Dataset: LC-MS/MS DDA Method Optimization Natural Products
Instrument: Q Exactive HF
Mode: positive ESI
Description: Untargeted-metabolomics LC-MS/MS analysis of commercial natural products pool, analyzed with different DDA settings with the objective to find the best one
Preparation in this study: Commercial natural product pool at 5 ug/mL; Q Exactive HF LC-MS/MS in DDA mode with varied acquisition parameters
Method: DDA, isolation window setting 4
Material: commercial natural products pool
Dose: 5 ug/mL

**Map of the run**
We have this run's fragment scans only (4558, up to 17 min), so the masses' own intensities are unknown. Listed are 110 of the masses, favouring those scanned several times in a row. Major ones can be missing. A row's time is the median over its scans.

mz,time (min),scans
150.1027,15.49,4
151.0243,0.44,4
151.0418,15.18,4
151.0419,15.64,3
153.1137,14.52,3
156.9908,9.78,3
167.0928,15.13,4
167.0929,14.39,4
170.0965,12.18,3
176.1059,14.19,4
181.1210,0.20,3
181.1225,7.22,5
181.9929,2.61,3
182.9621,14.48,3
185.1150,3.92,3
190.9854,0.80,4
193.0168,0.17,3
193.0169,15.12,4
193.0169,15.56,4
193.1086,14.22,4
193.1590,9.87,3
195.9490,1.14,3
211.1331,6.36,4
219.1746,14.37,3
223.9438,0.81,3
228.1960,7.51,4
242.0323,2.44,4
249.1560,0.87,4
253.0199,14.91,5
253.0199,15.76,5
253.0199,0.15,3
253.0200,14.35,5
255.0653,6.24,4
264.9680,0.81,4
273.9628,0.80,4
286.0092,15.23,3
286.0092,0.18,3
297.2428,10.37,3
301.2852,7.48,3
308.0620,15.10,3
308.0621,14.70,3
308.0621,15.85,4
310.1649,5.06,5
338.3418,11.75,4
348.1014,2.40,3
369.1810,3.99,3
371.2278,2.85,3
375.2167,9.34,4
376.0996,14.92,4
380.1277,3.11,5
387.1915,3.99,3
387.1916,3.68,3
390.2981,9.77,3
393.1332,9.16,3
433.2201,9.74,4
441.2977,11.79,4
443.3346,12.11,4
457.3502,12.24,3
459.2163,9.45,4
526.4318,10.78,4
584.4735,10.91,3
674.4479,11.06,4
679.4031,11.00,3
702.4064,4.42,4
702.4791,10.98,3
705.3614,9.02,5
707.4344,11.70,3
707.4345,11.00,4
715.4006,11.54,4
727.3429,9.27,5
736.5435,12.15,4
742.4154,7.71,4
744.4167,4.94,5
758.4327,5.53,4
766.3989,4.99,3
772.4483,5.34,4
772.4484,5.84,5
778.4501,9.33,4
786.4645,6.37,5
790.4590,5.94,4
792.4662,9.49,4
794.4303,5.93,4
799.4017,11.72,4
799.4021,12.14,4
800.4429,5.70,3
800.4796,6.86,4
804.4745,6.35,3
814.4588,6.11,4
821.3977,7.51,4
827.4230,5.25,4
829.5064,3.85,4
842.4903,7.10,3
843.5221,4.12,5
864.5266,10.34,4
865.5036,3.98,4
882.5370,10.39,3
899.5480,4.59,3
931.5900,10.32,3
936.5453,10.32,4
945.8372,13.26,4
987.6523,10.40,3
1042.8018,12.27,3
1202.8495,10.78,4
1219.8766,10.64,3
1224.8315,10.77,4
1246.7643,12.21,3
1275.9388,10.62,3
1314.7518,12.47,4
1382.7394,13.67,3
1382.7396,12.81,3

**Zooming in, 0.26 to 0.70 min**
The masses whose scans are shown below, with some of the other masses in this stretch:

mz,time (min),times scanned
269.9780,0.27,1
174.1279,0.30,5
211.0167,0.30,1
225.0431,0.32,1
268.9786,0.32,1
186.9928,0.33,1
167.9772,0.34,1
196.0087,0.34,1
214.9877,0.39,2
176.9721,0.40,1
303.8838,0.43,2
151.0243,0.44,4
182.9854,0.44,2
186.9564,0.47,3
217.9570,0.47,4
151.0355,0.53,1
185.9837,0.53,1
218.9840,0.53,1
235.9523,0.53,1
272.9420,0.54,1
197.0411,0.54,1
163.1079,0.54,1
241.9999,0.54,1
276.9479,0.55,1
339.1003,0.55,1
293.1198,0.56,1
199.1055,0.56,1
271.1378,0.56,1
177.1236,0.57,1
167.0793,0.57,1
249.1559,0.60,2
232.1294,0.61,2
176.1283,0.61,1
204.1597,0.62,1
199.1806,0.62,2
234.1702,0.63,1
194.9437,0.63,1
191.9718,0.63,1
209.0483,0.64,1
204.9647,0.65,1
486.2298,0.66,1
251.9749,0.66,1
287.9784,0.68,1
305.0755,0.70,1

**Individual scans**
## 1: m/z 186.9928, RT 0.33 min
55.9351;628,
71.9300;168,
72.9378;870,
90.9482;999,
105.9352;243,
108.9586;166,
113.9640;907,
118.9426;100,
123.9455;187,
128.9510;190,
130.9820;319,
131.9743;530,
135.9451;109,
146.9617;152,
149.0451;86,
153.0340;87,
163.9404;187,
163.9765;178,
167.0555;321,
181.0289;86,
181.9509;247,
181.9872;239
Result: Reads as inorganic or metal-containing ion. Confidence 0.80.

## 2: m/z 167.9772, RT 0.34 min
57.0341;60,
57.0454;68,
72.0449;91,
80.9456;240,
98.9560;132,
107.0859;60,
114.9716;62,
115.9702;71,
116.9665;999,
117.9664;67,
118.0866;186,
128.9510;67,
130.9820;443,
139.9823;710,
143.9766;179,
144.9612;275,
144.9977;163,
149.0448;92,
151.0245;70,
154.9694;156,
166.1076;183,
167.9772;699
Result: Reads as inorganic or metal-containing ion. Confidence 0.80.

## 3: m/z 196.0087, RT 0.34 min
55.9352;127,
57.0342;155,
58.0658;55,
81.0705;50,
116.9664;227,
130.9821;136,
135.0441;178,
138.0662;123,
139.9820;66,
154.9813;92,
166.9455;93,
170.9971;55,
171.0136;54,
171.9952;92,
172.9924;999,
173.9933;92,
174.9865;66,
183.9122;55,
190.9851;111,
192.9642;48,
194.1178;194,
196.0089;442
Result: Reads as inorganic or metal-containing ion. This scan alone may not settle the call. Confidence 0.78.

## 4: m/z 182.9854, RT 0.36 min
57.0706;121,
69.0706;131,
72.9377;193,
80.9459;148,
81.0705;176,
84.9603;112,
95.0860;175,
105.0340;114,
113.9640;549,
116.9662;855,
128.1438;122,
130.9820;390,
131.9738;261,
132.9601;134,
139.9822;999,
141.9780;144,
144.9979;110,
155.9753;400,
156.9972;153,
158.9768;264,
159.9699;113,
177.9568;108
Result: Reads as inorganic or metal-containing ion. Confidence 0.80.

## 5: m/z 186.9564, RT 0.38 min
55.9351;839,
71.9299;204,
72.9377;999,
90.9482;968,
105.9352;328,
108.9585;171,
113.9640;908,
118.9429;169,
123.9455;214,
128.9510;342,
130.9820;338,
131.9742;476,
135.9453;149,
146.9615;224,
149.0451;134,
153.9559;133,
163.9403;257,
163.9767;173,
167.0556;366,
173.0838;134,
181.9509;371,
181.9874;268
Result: Reads as inorganic or metal-containing ion. Confidence 0.80.

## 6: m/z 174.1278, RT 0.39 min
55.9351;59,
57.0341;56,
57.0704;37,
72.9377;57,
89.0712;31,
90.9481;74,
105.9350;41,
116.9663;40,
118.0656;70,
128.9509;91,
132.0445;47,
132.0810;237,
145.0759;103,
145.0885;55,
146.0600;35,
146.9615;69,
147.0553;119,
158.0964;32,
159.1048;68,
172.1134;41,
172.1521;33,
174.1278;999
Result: Ion C12H16N+, likely [M+H]+ of C12H15N; structure open.

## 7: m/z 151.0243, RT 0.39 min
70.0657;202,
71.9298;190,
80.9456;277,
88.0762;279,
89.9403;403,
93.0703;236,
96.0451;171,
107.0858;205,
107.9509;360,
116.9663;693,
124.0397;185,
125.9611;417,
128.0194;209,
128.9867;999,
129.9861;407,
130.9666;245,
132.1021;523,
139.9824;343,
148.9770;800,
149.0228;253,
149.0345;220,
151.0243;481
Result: No confident match or formula.

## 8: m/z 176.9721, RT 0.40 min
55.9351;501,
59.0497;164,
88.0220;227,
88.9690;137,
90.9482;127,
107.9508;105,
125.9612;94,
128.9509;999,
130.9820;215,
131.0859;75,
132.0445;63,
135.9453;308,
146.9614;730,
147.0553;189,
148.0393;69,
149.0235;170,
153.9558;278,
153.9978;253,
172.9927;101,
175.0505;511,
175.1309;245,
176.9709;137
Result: Reads as inorganic or metal-containing ion. Confidence 0.80.

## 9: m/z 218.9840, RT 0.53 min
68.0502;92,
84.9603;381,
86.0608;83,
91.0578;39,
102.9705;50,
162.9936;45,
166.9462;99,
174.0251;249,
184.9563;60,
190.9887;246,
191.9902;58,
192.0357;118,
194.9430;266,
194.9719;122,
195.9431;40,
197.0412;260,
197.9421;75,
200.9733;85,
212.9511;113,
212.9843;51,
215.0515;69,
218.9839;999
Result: Best ion formula, uncertain: C7H4N2NaO3S+. This spectrum alone may not be enough to confirm it.

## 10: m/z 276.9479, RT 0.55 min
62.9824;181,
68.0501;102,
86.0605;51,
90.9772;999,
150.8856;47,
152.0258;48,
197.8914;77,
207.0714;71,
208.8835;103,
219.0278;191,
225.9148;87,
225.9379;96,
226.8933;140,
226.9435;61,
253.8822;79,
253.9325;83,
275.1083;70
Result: Reads as inorganic or metal-containing ion. Confidence 0.65.

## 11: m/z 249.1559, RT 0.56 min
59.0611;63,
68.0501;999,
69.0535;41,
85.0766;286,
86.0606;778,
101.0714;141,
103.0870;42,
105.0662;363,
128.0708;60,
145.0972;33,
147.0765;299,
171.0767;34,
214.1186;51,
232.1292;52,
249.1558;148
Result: [M+H]+ of Negamycin (C9H20N4O4); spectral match. CN(CC(=O)O)NC(=O)CC(N)CC(O)CN.
Annotated peaks:
  249.1558: precursor
  232.1292: C9H18N3O4+ (NH3 lost)
  214.1186: C9H16N3O3+ (H2O + NH3 lost)
  171.0767: C7H11N2O3+
  147.0765: C5H11N2O3+ (piece *CC(=O)NN(C)CC(=O)O)
  145.0972: C6H13N2O2+ (piece *C(=O)CC(N)CC(O)CN)
  128.0708: C6H10NO2+
  105.0662: C3H9N2O2+
  103.0870: C4H11N2O+ (piece *C(N)CC(O)CN)
  101.0714: C4H9N2O+
  86.0606: C4H8NO+
  85.0766: C4H9N2+
  68.0501: C4H6N+
  59.0611: C2H7N2+

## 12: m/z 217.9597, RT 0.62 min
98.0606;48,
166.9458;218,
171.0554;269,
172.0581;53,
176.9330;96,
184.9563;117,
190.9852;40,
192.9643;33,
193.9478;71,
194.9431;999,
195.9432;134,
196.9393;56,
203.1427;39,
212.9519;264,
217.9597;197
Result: Reads as inorganic or metal-containing ion. This scan alone may not settle the call. Confidence 0.78.

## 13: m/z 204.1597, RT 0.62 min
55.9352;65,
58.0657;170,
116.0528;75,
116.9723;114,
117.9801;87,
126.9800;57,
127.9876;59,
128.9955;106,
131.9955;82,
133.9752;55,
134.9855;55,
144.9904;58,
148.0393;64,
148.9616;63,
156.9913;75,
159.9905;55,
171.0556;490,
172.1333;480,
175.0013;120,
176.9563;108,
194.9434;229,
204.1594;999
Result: Ion formula C10H22NO3+; adduct and structure open. This scan alone may not settle the call.

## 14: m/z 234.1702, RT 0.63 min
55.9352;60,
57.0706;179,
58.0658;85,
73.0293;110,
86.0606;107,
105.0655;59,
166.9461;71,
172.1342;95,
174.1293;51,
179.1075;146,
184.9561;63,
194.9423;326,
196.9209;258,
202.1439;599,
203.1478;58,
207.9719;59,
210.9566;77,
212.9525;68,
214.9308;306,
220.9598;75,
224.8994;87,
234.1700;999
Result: Best ion formula, uncertain: C11H24NO4+.

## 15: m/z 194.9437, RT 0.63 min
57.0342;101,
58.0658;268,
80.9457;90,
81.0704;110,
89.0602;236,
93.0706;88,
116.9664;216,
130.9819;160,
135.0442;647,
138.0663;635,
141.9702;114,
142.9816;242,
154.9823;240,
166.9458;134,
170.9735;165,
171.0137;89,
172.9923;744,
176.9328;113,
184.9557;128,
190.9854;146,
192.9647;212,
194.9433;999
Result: Mass differences fit H2O to 176.9328.

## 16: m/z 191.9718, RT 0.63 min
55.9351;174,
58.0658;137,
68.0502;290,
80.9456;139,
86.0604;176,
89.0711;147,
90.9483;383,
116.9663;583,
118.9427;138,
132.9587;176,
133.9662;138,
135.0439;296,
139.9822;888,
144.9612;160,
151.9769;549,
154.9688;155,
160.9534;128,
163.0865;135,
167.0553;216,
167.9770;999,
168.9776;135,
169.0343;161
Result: Reads as inorganic or metal-containing ion. Confidence 0.65.

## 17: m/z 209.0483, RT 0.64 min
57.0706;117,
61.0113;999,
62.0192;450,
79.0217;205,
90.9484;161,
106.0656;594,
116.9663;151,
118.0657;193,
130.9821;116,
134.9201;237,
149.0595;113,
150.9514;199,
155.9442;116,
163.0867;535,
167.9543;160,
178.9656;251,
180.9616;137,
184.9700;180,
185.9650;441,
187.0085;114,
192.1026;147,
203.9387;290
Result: Reads as inorganic or metal-containing ion. This scan alone may not settle the call. Confidence 0.78.

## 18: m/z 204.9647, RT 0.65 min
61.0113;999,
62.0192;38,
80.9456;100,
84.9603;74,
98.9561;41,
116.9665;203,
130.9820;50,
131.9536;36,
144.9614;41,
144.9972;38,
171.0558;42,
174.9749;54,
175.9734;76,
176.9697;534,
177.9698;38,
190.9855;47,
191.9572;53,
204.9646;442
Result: Reads as inorganic or metal-containing ion. Confidence 0.80.

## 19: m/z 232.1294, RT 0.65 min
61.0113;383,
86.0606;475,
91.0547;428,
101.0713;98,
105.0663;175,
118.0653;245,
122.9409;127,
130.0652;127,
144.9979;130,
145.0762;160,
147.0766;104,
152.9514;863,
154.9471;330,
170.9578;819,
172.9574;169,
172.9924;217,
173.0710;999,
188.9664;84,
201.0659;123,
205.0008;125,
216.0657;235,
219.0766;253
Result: Comes out with scan 11, and the two masses fit one molecule, C9H20N4O4, as [M+H]+ there and [M+H-NH3]+ here. So this ion is probably C9H18N3O4+.

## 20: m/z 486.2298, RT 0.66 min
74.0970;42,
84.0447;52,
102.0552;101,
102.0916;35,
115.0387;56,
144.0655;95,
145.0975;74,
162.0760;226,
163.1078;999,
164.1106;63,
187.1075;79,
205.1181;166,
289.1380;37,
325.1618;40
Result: Ion C18H36N3O12+, likely [M+H]+ of C18H35N3O12; structure open. Confidence 0.94.
Annotated peaks:
  205.1181: C8H17N2O4+
  187.1075: C8H15N2O3+
  163.1078: C6H15N2O3+
  162.0760: C6H12NO4+
  145.0975: C6H13N2O2+
  144.0655: C6H10NO3+
  115.0387: C5H7O3+
  102.0552: C4H8NO2+
  84.0447: C4H6NO+
  74.0970: C4H12N+
Possible structures for C18H35N3O12 [M+H]+ (probability):
  kanamycin X, NC1CC(N)C(OC2OC(CO)C(O)C(O)C2O)C(O)C1OC1OC(CO)C(O)C(N)C1O: 6%
  NCC1OC(OC2C(N)CC(N)C(OC3OC(CO)C(O)C(O)C3O)C2O)C(O)C(O)C1O: 6%
  other: 88%

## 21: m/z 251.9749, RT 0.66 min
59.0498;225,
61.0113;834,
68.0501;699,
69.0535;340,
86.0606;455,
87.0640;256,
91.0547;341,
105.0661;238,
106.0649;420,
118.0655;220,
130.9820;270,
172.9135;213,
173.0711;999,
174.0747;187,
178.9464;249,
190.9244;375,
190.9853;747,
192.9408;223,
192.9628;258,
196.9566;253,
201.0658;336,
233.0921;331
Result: Not annotated.

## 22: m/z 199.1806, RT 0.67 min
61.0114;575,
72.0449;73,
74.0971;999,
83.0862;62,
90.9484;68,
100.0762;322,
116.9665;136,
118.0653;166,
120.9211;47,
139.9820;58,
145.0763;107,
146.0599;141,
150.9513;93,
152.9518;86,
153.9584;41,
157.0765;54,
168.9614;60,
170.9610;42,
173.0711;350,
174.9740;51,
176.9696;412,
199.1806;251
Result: Ion formula C11H23N2O+; adduct and structure open. This scan alone may not settle the call. Much of the strong signal is not assigned to this ion.

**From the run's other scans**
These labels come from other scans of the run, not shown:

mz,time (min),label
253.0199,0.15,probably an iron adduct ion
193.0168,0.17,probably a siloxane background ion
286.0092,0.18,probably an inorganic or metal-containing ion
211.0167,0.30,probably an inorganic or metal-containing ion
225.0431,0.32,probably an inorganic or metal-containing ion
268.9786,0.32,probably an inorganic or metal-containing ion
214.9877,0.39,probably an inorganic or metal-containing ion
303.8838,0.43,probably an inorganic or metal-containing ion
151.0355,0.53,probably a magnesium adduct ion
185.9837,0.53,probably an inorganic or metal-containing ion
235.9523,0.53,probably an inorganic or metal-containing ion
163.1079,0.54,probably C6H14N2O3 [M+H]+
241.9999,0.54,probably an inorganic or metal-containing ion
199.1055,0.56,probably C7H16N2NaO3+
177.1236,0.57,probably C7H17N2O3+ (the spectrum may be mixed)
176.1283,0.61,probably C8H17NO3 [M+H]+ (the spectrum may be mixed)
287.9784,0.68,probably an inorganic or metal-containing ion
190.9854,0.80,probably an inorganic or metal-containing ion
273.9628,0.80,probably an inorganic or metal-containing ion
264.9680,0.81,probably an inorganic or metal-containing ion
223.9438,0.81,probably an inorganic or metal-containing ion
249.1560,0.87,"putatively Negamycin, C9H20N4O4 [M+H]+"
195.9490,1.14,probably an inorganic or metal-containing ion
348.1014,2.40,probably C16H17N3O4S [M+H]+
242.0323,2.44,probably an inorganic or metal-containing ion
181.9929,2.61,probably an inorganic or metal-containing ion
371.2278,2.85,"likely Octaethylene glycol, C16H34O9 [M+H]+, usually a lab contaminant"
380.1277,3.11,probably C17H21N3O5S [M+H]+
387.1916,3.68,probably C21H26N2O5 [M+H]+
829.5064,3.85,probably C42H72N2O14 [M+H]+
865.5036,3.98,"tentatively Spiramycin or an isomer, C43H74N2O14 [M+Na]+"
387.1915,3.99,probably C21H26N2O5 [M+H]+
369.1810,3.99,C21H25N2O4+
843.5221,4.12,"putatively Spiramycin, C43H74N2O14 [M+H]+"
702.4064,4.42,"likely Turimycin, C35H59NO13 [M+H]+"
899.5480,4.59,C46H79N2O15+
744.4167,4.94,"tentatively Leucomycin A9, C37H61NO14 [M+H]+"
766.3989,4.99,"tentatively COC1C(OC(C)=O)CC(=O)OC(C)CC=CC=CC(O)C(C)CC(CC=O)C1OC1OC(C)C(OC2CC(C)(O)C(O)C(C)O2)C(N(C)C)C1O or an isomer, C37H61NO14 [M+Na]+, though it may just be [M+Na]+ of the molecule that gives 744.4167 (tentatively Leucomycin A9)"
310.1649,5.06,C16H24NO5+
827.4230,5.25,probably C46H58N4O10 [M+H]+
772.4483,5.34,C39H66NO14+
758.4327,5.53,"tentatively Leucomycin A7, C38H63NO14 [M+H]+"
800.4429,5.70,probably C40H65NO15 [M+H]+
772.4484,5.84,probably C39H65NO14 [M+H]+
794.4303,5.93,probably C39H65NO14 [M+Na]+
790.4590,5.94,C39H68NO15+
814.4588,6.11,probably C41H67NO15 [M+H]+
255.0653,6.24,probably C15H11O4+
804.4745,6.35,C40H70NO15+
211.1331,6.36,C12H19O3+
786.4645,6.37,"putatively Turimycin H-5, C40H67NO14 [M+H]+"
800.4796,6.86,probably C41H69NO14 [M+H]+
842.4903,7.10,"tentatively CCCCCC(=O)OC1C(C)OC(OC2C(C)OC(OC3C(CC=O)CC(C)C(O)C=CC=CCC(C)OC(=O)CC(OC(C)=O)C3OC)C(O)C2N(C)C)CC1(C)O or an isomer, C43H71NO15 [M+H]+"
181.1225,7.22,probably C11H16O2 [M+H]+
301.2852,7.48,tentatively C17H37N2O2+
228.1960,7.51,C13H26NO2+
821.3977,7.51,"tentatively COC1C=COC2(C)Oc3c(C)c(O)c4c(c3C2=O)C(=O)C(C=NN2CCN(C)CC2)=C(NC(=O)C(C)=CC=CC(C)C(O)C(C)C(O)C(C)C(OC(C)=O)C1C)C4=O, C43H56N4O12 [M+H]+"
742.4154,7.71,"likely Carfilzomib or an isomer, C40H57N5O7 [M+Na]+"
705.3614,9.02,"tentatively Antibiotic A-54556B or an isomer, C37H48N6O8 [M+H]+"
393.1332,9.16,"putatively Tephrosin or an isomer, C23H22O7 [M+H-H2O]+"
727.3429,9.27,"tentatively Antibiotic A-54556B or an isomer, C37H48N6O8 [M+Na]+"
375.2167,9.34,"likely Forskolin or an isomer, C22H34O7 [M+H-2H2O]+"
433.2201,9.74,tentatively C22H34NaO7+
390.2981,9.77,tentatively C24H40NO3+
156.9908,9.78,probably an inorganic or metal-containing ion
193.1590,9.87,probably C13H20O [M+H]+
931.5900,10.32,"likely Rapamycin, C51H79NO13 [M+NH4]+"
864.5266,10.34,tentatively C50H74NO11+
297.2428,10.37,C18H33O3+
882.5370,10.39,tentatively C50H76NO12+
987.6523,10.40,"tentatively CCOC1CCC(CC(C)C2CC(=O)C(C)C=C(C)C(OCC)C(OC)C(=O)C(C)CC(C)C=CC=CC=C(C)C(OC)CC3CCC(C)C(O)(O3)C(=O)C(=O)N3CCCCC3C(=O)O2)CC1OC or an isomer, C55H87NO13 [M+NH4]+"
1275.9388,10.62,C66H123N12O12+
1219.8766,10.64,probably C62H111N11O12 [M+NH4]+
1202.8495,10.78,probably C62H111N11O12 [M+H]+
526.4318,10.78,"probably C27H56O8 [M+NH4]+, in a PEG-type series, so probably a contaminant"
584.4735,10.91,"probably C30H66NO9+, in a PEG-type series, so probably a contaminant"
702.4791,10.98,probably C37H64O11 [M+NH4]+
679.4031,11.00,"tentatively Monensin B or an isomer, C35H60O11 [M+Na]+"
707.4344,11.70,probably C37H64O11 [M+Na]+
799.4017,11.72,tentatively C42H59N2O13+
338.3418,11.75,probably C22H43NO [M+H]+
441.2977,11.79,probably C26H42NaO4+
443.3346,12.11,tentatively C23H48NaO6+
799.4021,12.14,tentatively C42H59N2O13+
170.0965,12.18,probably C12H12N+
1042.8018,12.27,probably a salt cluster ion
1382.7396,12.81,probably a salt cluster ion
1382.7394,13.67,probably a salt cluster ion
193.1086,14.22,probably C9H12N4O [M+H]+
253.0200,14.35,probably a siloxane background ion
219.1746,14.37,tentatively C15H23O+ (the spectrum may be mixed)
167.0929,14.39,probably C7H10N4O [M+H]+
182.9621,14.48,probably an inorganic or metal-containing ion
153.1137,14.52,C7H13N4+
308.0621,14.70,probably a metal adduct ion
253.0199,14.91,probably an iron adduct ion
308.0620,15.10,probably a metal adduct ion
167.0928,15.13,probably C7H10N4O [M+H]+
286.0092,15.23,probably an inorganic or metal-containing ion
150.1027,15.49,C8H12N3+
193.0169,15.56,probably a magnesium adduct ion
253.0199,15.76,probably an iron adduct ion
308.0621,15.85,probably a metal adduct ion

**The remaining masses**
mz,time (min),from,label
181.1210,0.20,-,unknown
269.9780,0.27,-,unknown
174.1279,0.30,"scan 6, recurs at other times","probably C12H15N [M+H]+ (perhaps background, or a peak's tail)"
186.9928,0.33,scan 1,probably an inorganic or metal-containing ion
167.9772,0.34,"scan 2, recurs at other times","probably an inorganic or metal-containing ion (perhaps background, or a peak's tail)"
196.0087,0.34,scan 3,probably an inorganic or metal-containing ion
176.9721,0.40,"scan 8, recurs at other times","probably an inorganic or metal-containing ion (perhaps background, or a peak's tail)"
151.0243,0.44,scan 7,unknown
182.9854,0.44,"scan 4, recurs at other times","probably an inorganic or metal-containing ion (perhaps background, or a peak's tail)"
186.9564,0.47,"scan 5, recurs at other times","probably an inorganic or metal-containing ion (perhaps background, or a peak's tail)"
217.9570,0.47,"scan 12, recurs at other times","probably an inorganic or metal-containing ion (perhaps background, or a peak's tail)"
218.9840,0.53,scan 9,tentatively C7H4N2NaO3S+
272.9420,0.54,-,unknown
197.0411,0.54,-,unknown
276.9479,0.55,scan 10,probably an inorganic or metal-containing ion
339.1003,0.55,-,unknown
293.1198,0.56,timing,probably [M+2Na-H]+ of the molecule that gives 249.1559 (putatively Negamycin)
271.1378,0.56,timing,probably [M+Na]+ of the molecule that gives 249.1559 (putatively Negamycin)
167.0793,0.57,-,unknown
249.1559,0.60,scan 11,"putatively Negamycin, C9H20N4O4 [M+H]+"
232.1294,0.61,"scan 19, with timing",probably [M+H-NH3]+ of the molecule that gives 249.1559 (putatively Negamycin)
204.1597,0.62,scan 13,probably C10H22NO3+
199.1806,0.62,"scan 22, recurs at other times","probably C11H23N2O+ (the spectrum may be mixed) (perhaps background, or a peak's tail)"
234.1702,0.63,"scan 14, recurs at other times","tentatively C11H24NO4+ (perhaps background, or a peak's tail)"
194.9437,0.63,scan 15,unknown
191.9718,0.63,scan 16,probably an inorganic or metal-containing ion
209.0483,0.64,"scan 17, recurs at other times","probably an inorganic or metal-containing ion (perhaps background, or a peak's tail)"
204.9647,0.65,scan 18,probably an inorganic or metal-containing ion
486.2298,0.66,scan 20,probably C18H35N3O12 [M+H]+
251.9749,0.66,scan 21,unknown
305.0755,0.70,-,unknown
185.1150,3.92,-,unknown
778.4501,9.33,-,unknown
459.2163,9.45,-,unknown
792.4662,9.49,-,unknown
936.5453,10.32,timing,probably [M+Na]+ of the molecule that gives 931.5900 (likely Rapamycin)
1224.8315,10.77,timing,probably [M+Na]+ of the molecule that gives 1202.8495 (C62H111N11O12)
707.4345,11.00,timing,probably [M+Na]+ of the molecule that gives 702.4791 (C37H64O11)
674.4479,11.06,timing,probably [M+NH4]+ of the molecule that gives 679.4031 (tentatively Monensin B or an isomer)
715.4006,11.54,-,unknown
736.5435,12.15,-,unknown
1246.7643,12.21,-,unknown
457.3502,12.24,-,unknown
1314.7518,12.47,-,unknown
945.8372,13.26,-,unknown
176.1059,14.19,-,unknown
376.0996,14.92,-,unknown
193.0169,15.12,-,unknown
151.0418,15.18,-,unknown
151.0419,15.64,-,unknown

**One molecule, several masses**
- At 0.60 min, 4 masses probably come from one molecule, putatively Negamycin (C9H20N4O4): 249.1559 [M+H]+, 271.1378 [M+Na]+, 293.1198 [M+2Na-H]+ and 232.1294 [M+H-NH3]+.
- At 10.32 min, 2 masses probably come from one molecule, likely Rapamycin (C51H79NO13): 931.5900 [M+NH4]+ and 936.5453 [M+Na]+.
- At 10.78 min, 2 masses probably come from one molecule, C62H111N11O12: 1202.8495 [M+H]+ and 1224.8315 [M+Na]+.
- At 10.98 min, 2 masses probably come from one molecule, C37H64O11: 702.4791 [M+NH4]+ and 707.4345 [M+Na]+.
- At 11.00 min, 2 masses probably come from one molecule, tentatively Monensin B or an isomer (C35H60O11): 679.4031 [M+Na]+ and 674.4479 [M+NH4]+.